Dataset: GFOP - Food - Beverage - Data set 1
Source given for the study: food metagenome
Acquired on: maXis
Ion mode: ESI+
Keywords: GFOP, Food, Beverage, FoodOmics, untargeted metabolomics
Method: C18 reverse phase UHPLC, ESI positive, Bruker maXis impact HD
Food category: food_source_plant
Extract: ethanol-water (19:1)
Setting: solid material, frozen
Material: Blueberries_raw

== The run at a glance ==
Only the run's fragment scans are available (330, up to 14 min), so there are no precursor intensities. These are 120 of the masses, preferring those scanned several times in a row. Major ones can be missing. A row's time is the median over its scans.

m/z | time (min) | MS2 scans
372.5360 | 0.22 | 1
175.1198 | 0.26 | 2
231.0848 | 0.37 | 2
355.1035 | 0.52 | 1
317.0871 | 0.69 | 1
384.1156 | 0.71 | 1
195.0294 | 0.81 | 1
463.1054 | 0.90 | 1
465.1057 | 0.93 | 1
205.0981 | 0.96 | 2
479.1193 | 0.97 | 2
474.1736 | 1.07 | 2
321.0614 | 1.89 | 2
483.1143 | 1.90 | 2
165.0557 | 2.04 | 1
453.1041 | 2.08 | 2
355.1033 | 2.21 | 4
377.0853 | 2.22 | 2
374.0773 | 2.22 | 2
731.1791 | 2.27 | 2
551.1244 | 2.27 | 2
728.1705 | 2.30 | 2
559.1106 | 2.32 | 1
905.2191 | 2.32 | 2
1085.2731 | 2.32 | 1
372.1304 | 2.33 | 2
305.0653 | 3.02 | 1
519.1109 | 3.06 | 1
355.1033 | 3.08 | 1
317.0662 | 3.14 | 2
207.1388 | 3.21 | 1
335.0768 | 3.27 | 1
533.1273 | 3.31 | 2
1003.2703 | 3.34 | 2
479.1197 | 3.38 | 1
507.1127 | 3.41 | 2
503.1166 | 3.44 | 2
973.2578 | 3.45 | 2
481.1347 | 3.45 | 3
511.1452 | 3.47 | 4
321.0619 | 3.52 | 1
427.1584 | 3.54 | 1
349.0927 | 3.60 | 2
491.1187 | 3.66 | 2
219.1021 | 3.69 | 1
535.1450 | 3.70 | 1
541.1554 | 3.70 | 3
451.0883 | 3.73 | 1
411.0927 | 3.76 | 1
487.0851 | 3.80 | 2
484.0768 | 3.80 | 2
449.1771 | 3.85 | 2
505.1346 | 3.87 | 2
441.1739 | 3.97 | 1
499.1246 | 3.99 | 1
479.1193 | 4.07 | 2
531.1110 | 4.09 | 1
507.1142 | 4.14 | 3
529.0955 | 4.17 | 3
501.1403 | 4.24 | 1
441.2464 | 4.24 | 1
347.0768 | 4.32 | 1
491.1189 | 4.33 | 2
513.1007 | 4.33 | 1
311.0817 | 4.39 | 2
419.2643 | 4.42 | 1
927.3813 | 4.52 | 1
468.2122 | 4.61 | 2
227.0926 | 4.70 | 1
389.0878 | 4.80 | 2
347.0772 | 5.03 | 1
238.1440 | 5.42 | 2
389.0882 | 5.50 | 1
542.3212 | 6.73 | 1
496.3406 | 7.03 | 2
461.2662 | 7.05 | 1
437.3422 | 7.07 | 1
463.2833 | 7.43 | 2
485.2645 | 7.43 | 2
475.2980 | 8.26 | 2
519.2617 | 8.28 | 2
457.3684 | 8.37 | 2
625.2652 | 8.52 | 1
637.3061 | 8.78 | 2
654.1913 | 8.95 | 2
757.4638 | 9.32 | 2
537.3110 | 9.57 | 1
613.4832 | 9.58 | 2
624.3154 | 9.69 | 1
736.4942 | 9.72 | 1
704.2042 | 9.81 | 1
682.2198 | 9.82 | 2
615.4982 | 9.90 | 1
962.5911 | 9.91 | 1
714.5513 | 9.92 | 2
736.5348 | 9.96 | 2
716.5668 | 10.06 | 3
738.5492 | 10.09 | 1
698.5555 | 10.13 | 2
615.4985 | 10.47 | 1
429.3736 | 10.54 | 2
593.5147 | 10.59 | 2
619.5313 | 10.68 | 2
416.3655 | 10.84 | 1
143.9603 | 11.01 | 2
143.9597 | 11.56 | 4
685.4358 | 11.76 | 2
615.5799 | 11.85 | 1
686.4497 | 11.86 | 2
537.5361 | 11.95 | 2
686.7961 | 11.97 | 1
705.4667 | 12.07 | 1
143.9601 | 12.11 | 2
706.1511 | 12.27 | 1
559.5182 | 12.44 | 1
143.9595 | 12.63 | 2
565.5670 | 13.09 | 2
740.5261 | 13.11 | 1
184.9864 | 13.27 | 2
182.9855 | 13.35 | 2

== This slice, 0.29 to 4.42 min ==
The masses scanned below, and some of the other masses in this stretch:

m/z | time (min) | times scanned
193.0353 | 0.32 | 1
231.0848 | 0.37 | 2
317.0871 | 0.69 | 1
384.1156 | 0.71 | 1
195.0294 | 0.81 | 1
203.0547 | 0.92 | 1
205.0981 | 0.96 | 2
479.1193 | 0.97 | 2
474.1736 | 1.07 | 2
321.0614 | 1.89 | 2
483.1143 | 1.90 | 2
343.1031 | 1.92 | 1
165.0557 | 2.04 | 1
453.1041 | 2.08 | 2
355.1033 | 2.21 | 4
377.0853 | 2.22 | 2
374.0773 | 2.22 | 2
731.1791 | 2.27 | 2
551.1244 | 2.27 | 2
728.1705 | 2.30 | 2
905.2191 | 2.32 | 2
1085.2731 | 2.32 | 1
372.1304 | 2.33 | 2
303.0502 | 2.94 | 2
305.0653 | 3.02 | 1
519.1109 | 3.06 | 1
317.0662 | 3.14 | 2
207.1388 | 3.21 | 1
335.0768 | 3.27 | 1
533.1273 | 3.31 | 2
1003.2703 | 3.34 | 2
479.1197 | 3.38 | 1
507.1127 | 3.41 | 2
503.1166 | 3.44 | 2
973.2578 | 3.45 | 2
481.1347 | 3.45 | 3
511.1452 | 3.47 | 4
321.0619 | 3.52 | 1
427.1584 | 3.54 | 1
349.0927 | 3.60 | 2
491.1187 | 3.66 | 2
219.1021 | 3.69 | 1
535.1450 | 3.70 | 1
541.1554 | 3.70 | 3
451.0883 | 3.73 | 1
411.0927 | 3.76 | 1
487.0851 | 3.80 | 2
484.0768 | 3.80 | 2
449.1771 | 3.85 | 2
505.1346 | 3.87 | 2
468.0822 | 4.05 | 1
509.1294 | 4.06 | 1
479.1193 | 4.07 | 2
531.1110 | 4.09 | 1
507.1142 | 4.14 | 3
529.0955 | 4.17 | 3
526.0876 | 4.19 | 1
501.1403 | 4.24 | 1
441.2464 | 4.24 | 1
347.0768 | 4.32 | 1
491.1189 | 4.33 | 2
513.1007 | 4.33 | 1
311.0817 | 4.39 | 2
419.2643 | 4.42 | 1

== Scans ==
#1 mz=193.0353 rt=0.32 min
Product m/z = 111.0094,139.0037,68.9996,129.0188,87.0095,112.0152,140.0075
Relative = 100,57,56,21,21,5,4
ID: Ion formula C6H9O7+; adduct and structure open. Another ion of the same compound would help confirm this. Some main peaks are unassigned, so the spectrum may be mixed.

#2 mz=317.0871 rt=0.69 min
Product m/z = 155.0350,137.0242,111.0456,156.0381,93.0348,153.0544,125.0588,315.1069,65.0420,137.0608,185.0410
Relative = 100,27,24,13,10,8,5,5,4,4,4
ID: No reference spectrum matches. No confident formula. Mass differences fit C6H10O5 to 155.0350, C6H12O6 to 137.0242. Small ions: 111.0456 C6H7O2+, 93.0348 C6H5O+.

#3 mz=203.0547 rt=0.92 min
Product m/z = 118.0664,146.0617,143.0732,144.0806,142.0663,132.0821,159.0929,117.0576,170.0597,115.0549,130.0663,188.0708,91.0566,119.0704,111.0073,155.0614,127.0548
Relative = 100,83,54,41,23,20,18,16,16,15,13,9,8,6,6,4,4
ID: Best ion formula, uncertain: C8H11O6+. A better scan would help confirm this. Some main peaks are unassigned, so the spectrum may be mixed.

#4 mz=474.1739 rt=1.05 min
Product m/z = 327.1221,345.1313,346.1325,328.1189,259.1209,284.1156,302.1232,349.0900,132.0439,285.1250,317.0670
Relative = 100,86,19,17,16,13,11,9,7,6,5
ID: Assigned ions: 349.0900 C13H13N6O6+, 345.1313 C15H17N6O4+, 285.1250 C16H17N2O3+, 259.1209 C13H15N4O2+. Likely Folinic acid, Nc1nc(=O)c2c([nH]1)NCC(CNc1ccc(C(=O)NC(CCC(=O)O)C(=O)O)cc1)N2C=O (C20H23N7O7, [M+H]+). Estimated probability 0.74.
Possible structures for C20H23N7O7 [M+H]+ (probability): Folinic acid, Nc1nc(=O)c2c([nH]1)NCC(CNc1ccc(C(=O)NC(CCC(=O)O)C(=O)O)cc1)N2C=O: 0.74; CN1C(=O)c2nc(N)nc(=O)n2CC1CNc1ccc(C(=O)NC(CCC(=O)O)C(=O)O)cc1: 0.05; 10-Formyltetrahydrofolate, Nc1nc2c(c(=O)[nH]1)NC(CN(C=O)c1ccc(C(=O)NC(CCC(=O)O)C(=O)O)cc1)CN2: 0.03; other: 0.18

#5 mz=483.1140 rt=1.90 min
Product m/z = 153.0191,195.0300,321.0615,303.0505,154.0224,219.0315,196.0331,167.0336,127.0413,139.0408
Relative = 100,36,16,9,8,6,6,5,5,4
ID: Peaks explained: 321.0615 C15H13O8+, 303.0505 C15H11O7+, 195.0300 C9H7O5+, 153.0191 C7H5O4+. [M+H]+ of C21H22O13; a weak lead is O=C1c2c(O)cc(O)cc2OC(c2cc(O)c(O)c(OC3OC(CO)C(O)C(O)C3O)c2)C1O or something close to it. Estimated probability 0.50. Likely class: Flavonoids.

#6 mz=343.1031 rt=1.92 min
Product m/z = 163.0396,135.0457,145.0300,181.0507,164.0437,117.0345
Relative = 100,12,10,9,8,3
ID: Peaks explained: 163.0396 C9H7O3+, 135.0457 C8H7O2+. [M+H]+ of C15H18O9; probably Caffeic acid hexoside, O=C(C=Cc1ccc(O)c(O)c1)OC1OC(CO)C(O)C(O)C1O or a near isomer. Estimated probability 0.80. Likely class: Cinnamic acids and derivatives.
Possible structures for C15H18O9 [M+H]+ (probability): Caffeic acid hexoside, O=C(C=Cc1ccc(O)c(O)c1)OC1OC(CO)C(O)C(O)C1O: 0.39; Caffeic acid 3-glucoside, O=C(O)C=Cc1ccc(O)c(OC2OC(CO)C(O)C(O)C2O)c1: 0.04; other: 0.57

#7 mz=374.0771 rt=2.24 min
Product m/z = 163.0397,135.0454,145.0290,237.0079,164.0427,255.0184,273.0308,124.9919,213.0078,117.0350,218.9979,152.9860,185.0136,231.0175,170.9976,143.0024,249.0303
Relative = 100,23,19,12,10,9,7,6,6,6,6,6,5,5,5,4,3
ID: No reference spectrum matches. No confident formula.

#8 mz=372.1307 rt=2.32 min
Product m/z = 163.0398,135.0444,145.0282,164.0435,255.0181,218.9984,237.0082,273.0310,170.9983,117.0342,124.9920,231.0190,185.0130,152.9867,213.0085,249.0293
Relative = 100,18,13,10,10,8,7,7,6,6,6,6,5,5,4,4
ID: [M+NH4]+ of C16H18O9; best candidate, uncertain: Chlorogenic Acid, O=C(C=Cc1ccc(O)c(O)c1)OC1CC(O)(C(=O)O)CC(O)C1O. Another ion of the same compound would help confirm this. Estimated probability 0.59.

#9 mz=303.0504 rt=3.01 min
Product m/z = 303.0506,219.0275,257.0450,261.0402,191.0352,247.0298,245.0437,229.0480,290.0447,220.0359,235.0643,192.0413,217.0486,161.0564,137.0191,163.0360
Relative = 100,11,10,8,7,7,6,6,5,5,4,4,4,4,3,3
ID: Fragments: 261.0402 C13H9O6+, 257.0450 C14H9O5+, 191.0352 C10H7O4+. Ion formula C15H11O7+; adduct and structure open.

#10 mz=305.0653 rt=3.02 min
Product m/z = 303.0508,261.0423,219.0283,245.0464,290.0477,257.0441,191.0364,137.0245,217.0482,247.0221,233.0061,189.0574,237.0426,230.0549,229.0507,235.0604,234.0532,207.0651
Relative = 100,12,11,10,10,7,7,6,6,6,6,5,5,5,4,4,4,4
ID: Best ion formula, uncertain: C15H13O7+. A better scan would help confirm this.

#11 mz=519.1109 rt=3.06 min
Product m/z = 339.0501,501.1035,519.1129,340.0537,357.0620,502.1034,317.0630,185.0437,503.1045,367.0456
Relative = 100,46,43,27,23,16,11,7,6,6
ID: Likely formula C22H24O13 ([M+Na]+, ion C22H24NaO13+). Estimated probability 0.75.

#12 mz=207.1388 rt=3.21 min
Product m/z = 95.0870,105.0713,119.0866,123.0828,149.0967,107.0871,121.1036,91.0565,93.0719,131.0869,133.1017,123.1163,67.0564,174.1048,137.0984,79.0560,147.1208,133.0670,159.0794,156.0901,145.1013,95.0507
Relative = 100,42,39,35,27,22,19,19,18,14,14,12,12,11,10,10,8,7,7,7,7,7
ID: Fragment formulas: 149.0967 C10H13O+, 131.0869 C10H11+, 119.0866 C9H11+, 107.0871 C8H11+, 105.0713 C8H9+, 95.0870 C7H11+. Likely formula C13H18O2 ([M+H]+, ion C13H19O2+). Estimated probability 0.81.
Possible structures for C13H18O2 [M+H]+ (probability): 4-Oxo-b-ionone, CC(=O)C=CC1=C(C)C(=O)CCC1(C)C: 0.06; 3,5,5-trimethyl-4-[(E)-3-oxobut-1-enyl]cyclohex-3-en-1-one, CC(=O)C=CC1=C(C)CC(=O)CC1(C)C: 0.04; other: 0.90

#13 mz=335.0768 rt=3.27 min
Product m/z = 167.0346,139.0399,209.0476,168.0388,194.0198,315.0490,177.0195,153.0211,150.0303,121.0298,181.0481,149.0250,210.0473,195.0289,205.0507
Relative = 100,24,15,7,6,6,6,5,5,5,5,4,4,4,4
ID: Peaks explained: 167.0346 C8H7O4+, 139.0399 C7H7O3+. Likely formula C16H14O8 ([M+H]+, ion C16H15O8+). Estimated probability 0.89.

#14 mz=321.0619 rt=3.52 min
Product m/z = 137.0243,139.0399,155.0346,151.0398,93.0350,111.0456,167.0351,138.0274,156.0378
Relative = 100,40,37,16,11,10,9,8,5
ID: Assigned ions: 155.0346 C7H7O4+, 151.0398 C8H7O3+, 139.0399 C7H7O3+, 137.0243 C7H5O3+. Likely formula C15H12O8 ([M+H]+, ion C15H13O8+). Estimated probability 0.87.

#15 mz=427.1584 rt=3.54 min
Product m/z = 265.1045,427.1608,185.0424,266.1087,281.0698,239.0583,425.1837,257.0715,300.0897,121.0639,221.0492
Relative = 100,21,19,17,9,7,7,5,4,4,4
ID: Fragment formulas: 265.1045 C12H18NaO5+, 185.0424 C6H10NaO5+. Best ion formula, uncertain: C18H28NaO10+. Estimated probability 0.61.
Possible structures for C18H28O10 [M+Na]+ (probability): CC(=CC=CCC(C)C(O)CC(=O)O)C(=O)OC1OC(CO)C(O)C(O)C1O: 0.16; other: 0.84

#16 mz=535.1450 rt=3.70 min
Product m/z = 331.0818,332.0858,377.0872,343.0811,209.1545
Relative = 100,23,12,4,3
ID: Fragment formulas: 377.0872 C18H17O9+, 331.0818 C17H15O7+. Best ion formula, uncertain: C25H27O13+. Estimated probability 0.88.

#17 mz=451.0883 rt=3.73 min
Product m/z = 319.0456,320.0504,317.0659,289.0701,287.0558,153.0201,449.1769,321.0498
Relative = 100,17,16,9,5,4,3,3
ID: Assigned ions: 319.0456 C15H11O8+, 317.0659 C16H13O7+, 287.0558 C15H11O6+, 153.0201 C7H5O4+. [M+H]+ of C20H18O12; a weak lead is Myricetin-3-O-xyloside, O=c1c(OC2OCC(O)C(O)C2O)c(-c2cc(O)c(O)c(O)c2)oc2cc(O)cc(O)c12 or something close to it. Estimated probability 0.64.

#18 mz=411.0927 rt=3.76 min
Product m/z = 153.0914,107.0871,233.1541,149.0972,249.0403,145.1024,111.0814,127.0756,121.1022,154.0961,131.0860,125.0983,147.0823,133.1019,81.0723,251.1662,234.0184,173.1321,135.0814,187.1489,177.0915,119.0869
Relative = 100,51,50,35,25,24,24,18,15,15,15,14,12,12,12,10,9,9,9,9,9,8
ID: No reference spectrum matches. No confident formula. Mass differences fit C6H10O5 to 249.0403. Small ions: 145.1024 C11H13+, 131.0860 C10H11+, 121.1022 C9H13+, 111.0814 C7H11O+, 107.0871 C8H11+.

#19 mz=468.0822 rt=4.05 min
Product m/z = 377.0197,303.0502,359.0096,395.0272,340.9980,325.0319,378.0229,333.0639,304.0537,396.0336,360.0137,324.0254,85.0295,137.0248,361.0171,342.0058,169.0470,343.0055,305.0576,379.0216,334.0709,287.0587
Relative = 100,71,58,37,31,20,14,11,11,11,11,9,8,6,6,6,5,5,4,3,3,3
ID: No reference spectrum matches. No confident formula. Mass differences fit C3H9NO2 to 377.0197. Small ions: 85.0295 C4H5O2+.

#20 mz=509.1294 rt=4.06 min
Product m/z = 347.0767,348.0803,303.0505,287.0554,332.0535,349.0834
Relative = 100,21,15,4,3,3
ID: [M+H]+ of C23H24O13; probably Syringetin-3-O-glucoside, COc1cc(-c2oc3cc(O)cc(O)c3c(=O)c2OC2OC(CO)C(O)C(O)C2O)cc(OC)c1O or a near isomer. Estimated probability 0.74.
Possible structures for C23H24O13 [M+H]+ (probability): Syringetin-3-O-glucoside, COc1cc(-c2oc3cc(O)cc(O)c3c(=O)c2OC2OC(CO)C(O)C(O)C2O)cc(OC)c1O: 0.15; other: 0.85

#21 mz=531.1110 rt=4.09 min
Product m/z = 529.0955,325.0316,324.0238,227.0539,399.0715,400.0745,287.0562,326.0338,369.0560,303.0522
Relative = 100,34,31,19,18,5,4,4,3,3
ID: Appears at about the same time as scan 20, and the two masses fit one molecule, C23H24O13, as [M+H]+ there and [M+Na]+ here. The ion is then C23H24NaO13+.

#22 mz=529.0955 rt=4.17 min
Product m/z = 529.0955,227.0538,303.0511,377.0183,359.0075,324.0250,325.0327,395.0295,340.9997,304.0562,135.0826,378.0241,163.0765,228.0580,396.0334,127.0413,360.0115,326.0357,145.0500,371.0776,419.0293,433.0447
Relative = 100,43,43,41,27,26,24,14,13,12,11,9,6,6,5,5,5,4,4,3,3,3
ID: Assigned ions: 377.0183 C16H9O11+, 325.0327 C15H10NaO7+, 227.0538 C8H12NaO6+, 163.0765 C10H11O2+. [M+Na]+ of C23H22O13; probably Quercetin-3-O-glucosyl-6''-acetate, CC(=O)OCC1OC(Oc2c(-c3ccc(O)c(O)c3)oc3cc(O)cc(O)c3c2=O)C(O)C(O)C1O or a near isomer. Estimated probability 0.79.
Possible structures for C23H22O13 [M+Na]+ (probability): Quercetin-3-O-glucosyl-6''-acetate, CC(=O)OCC1OC(Oc2c(-c3ccc(O)c(O)c3)oc3cc(O)cc(O)c3c2=O)C(O)C(O)C1O: 0.22; CC(=O)OC1C(Oc2c(-c3ccc(O)c(O)c3)oc3cc(O)cc(O)c3c2=O)OC(CO)C(O)C1O: 0.04; other: 0.74

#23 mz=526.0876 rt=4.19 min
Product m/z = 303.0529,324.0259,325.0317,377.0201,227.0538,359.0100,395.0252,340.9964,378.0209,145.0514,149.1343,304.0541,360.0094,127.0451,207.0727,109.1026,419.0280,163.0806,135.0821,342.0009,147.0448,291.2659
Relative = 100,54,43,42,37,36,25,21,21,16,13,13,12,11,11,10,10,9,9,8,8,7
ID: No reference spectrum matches. No confident formula. Small ions: 149.1343 C11H17+, 135.0821 C9H11O+, 109.1026 C8H13+.

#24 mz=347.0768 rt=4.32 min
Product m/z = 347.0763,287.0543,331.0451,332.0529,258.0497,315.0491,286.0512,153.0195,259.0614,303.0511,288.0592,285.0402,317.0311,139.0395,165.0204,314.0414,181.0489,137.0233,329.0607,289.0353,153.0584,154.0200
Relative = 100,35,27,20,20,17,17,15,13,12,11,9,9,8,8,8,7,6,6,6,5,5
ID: Best ion formula, uncertain: C17H15O8+. A better scan would help confirm this.

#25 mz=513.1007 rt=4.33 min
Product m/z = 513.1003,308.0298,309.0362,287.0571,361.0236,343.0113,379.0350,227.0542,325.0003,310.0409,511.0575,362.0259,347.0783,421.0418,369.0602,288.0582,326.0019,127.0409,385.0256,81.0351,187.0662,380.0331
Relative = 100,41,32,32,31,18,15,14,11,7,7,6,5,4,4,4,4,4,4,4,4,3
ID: Best ion formula, uncertain: C23H22NaO12+. Estimated probability 0.78.
Possible structures for C23H22O12 [M+Na]+ (probability): CC(=O)OCC1OC(Oc2ccc3c(=O)cc(-c4ccc(O)c(O)c4)oc3c2O)C(O)C(O)C1O: 0.07; CC(=O)OCC1OC(Oc2cc(O)c3c(=O)c(C4(O)C=CC(=O)C=C4)coc3c2)C(O)C(O)C1O: 0.05; CC(=O)C(O)C1OC(Oc2c(-c3ccc(O)cc3)oc3cc(O)cc(O)c3c2=O)C(O)C(O)C1O: 0.04; other: 0.84

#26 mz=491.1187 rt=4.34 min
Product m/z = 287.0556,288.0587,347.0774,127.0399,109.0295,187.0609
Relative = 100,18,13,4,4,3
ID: Peaks explained: 287.0556 C15H11O6+, 127.0399 C6H7O3+. Neutral formula C23H22O12 ([M+H]+); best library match kaempferol-O-acetylhexoside, SMILES CC(=O)OCC1OC(Oc2c(-c3ccc(O)cc3)oc3cc(O)cc(O)c3c2=O)C(O)C(O)C1O. A positional isomer or stereoisomer could give the same spectrum.

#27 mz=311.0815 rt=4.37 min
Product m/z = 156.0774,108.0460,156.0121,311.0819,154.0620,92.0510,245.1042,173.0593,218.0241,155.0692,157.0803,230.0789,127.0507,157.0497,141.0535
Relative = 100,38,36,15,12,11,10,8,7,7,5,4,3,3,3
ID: Assigned product ions: 156.0774 C6H10N3O2+, 156.0121 C6H6NO2S+, 154.0620 C6H8N3O2+, 108.0460 C6H6NO+. Likely Sulfadimethoxine, COc1cc(NS(=O)(=O)c2ccc(N)cc2)nc(OC)n1 (C12H14N4O4S, [M+H]+). Estimated probability 0.79.
Possible structures for C12H14N4O4S [M+H]+ (probability): Sulfadimethoxine, COc1cc(NS(=O)(=O)c2ccc(N)cc2)nc(OC)n1: 0.79; sulphamoprine, COc1cc(OC)nc(NS(=O)(=O)c2ccc(N)cc2)n1: 0.09; Sulfadoxine, COc1ncnc(NS(=O)(=O)c2ccc(N)cc2)c1OC: 0.05; other: 0.07

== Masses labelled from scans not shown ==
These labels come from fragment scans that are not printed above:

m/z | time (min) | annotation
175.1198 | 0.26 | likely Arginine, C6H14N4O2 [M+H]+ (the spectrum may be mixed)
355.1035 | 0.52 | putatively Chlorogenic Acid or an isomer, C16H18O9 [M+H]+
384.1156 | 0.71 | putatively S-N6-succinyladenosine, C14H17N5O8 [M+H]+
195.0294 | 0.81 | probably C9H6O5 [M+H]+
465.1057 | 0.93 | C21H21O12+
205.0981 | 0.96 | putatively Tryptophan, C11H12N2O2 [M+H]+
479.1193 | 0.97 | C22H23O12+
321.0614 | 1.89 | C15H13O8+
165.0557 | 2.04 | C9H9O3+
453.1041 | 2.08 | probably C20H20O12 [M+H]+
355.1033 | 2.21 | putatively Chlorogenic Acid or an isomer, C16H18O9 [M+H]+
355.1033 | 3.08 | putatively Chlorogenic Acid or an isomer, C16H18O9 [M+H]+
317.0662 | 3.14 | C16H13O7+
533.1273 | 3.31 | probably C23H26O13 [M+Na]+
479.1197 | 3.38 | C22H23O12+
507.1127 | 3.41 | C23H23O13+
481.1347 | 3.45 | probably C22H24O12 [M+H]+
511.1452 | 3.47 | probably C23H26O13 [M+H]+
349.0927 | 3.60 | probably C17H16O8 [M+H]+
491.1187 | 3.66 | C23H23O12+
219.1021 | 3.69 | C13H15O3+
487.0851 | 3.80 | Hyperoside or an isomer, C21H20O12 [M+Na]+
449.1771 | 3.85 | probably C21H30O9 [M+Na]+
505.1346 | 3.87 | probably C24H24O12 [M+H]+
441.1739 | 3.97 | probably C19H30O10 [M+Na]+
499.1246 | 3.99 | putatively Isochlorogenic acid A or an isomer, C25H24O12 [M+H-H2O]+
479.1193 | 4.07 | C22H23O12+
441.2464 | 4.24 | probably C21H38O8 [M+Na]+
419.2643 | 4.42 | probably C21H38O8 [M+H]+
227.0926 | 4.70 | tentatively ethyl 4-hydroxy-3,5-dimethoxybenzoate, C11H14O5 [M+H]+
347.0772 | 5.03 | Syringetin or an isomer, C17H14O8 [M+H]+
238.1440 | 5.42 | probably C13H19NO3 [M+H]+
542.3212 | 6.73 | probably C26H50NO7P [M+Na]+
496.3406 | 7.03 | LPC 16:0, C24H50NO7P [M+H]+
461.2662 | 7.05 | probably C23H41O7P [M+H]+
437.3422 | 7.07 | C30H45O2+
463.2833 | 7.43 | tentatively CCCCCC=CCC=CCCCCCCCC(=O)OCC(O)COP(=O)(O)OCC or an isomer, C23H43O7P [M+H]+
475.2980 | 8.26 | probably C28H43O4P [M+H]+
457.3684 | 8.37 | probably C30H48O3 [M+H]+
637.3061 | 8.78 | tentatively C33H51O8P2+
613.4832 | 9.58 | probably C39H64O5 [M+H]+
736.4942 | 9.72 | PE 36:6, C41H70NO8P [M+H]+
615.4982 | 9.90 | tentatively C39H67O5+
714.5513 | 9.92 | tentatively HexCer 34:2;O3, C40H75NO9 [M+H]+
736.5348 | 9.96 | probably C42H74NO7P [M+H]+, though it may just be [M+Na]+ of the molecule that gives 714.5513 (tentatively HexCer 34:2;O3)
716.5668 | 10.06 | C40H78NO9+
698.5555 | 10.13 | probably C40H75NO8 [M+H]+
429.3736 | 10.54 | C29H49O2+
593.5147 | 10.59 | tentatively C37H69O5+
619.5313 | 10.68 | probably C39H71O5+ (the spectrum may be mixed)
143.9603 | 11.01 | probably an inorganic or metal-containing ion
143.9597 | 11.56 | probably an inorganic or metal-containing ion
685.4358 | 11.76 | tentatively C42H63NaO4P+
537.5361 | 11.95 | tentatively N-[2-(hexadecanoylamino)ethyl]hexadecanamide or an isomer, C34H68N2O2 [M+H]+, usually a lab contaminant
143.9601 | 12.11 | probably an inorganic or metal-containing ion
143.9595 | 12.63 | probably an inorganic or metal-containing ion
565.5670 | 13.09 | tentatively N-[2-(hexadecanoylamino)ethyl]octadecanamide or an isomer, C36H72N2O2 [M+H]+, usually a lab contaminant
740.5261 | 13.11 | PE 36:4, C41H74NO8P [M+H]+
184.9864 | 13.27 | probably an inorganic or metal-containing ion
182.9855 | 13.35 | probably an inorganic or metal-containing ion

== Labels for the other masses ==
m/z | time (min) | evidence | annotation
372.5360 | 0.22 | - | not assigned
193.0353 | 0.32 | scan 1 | probably C6H9O7+ (the spectrum may be mixed)
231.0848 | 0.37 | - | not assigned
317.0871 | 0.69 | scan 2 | not assigned
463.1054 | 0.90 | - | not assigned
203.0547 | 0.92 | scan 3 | tentatively C8H11O6+ (the spectrum may be mixed)
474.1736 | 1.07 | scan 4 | likely Folinic acid, C20H23N7O7 [M+H]+
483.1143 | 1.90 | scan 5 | tentatively O=C1c2c(O)cc(O)cc2OC(c2cc(O)c(O)c(OC3OC(CO)C(O)C(O)C3O)c2)C1O or an isomer, C21H22O13 [M+H]+
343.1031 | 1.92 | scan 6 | likely Caffeic acid hexoside or an isomer, C15H18O9 [M+H]+
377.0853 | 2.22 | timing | probably [M+Na]+ of the molecule that gives 355.1033 (putatively Chlorogenic Acid or an isomer)
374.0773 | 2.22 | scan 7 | not assigned
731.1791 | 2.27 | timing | probably [2M+Na]+ of the molecule that gives 355.1033 (putatively Chlorogenic Acid or an isomer)
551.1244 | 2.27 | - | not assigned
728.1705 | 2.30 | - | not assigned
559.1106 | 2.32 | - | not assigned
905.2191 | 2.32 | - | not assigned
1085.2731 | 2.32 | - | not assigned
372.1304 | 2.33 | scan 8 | tentatively Chlorogenic Acid, C16H18O9 [M+NH4]+
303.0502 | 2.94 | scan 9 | probably C15H11O7+
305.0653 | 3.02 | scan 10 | tentatively C15H13O7+
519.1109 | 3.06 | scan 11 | probably C22H24O13 [M+Na]+
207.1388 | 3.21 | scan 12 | probably C13H18O2 [M+H]+
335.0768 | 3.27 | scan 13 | probably C16H14O8 [M+H]+
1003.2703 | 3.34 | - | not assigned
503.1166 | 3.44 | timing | probably [M+Na]+ of the molecule that gives 481.1347 (C22H24O12)
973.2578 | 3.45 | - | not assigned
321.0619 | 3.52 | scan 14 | probably C15H12O8 [M+H]+
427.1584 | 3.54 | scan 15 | tentatively C18H28NaO10+
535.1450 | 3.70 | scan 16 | tentatively C25H27O13+
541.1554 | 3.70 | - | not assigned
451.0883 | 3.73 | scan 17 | tentatively Myricetin-3-O-xyloside or an isomer, C20H18O12 [M+H]+
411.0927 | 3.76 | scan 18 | not assigned
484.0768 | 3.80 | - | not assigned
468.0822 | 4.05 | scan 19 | not assigned
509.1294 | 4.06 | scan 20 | likely Syringetin-3-O-glucoside or an isomer, C23H24O13 [M+H]+
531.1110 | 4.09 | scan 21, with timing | probably [M+Na]+ of the molecule that gives 509.1294 (likely Syringetin-3-O-glucoside or an isomer)
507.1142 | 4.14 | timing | probably [M+H]+ of the molecule that gives 529.0955 (likely Quercetin-3-O-glucosyl-6''-acetate or an isomer)
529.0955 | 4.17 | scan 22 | likely Quercetin-3-O-glucosyl-6''-acetate or an isomer, C23H22O13 [M+Na]+
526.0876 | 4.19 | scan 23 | not assigned
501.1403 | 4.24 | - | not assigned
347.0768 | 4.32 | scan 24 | tentatively C17H15O8+
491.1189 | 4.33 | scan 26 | putatively kaempferol-O-acetylhexoside or an isomer, C23H22O12 [M+H]+
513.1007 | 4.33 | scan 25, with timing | probably [M+Na]+ of the molecule that gives 491.1189 (putatively kaempferol-O-acetylhexoside or an isomer)
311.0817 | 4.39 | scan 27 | likely Sulfadimethoxine, C12H14N4O4S [M+H]+, often an added standard
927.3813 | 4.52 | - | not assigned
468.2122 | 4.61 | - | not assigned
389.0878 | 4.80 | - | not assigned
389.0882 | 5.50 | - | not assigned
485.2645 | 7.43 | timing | probably [M+Na]+ of the molecule that gives 463.2833 (tentatively CCCCCC=CCC=CCCCCCCCC(=O)OCC(O)COP(=O)(O)OCC or an isomer)
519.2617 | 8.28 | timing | probably [M+2Na-H]+ of the molecule that gives 475.2980 (C28H43O4P)
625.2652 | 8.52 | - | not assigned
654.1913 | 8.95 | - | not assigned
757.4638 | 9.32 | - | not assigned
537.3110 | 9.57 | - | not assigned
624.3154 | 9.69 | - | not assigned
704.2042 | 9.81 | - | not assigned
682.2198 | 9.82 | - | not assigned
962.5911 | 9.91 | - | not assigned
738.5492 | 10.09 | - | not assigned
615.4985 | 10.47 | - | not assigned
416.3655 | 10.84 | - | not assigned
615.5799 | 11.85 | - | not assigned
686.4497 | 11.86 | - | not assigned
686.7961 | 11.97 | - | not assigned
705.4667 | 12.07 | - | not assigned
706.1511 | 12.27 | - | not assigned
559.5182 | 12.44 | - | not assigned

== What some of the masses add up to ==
- At 2.21 min, 3 masses probably come from one molecule, putatively Chlorogenic Acid or an isomer (C16H18O9): 355.1033 [M+H]+, 377.0853 [M+Na]+ and 731.1791 [2M+Na]+.
- At 3.45 min, 2 masses probably come from one molecule, C22H24O12: 481.1347 [M+H]+ and 503.1166 [M+Na]+.
- At 4.06 min, 2 masses probably come from one molecule, likely Syringetin-3-O-glucoside or an isomer (C23H24O13): 509.1294 [M+H]+ and 531.1110 [M+Na]+.
- At 4.17 min, 2 masses probably come from one molecule, likely Quercetin-3-O-glucosyl-6''-acetate or an isomer (C23H22O13): 529.0955 [M+Na]+ and 507.1142 [M+H]+.
- At 4.33 min, 2 masses probably come from one molecule, putatively kaempferol-O-acetylhexoside or an isomer (C23H22O12): 491.1189 [M+H]+ and 513.1007 [M+Na]+.
- At 7.43 min, 2 masses probably come from one molecule, tentatively CCCCCC=CCC=CCCCCCCCC(=O)OCC(O)COP(=O)(O)OCC or an isomer (C23H43O7P): 463.2833 [M+H]+ and 485.2645 [M+Na]+.
- At 8.26 min, 2 masses probably come from one molecule, C28H43O4P: 475.2980 [M+H]+ and 519.2617 [M+2Na-H]+.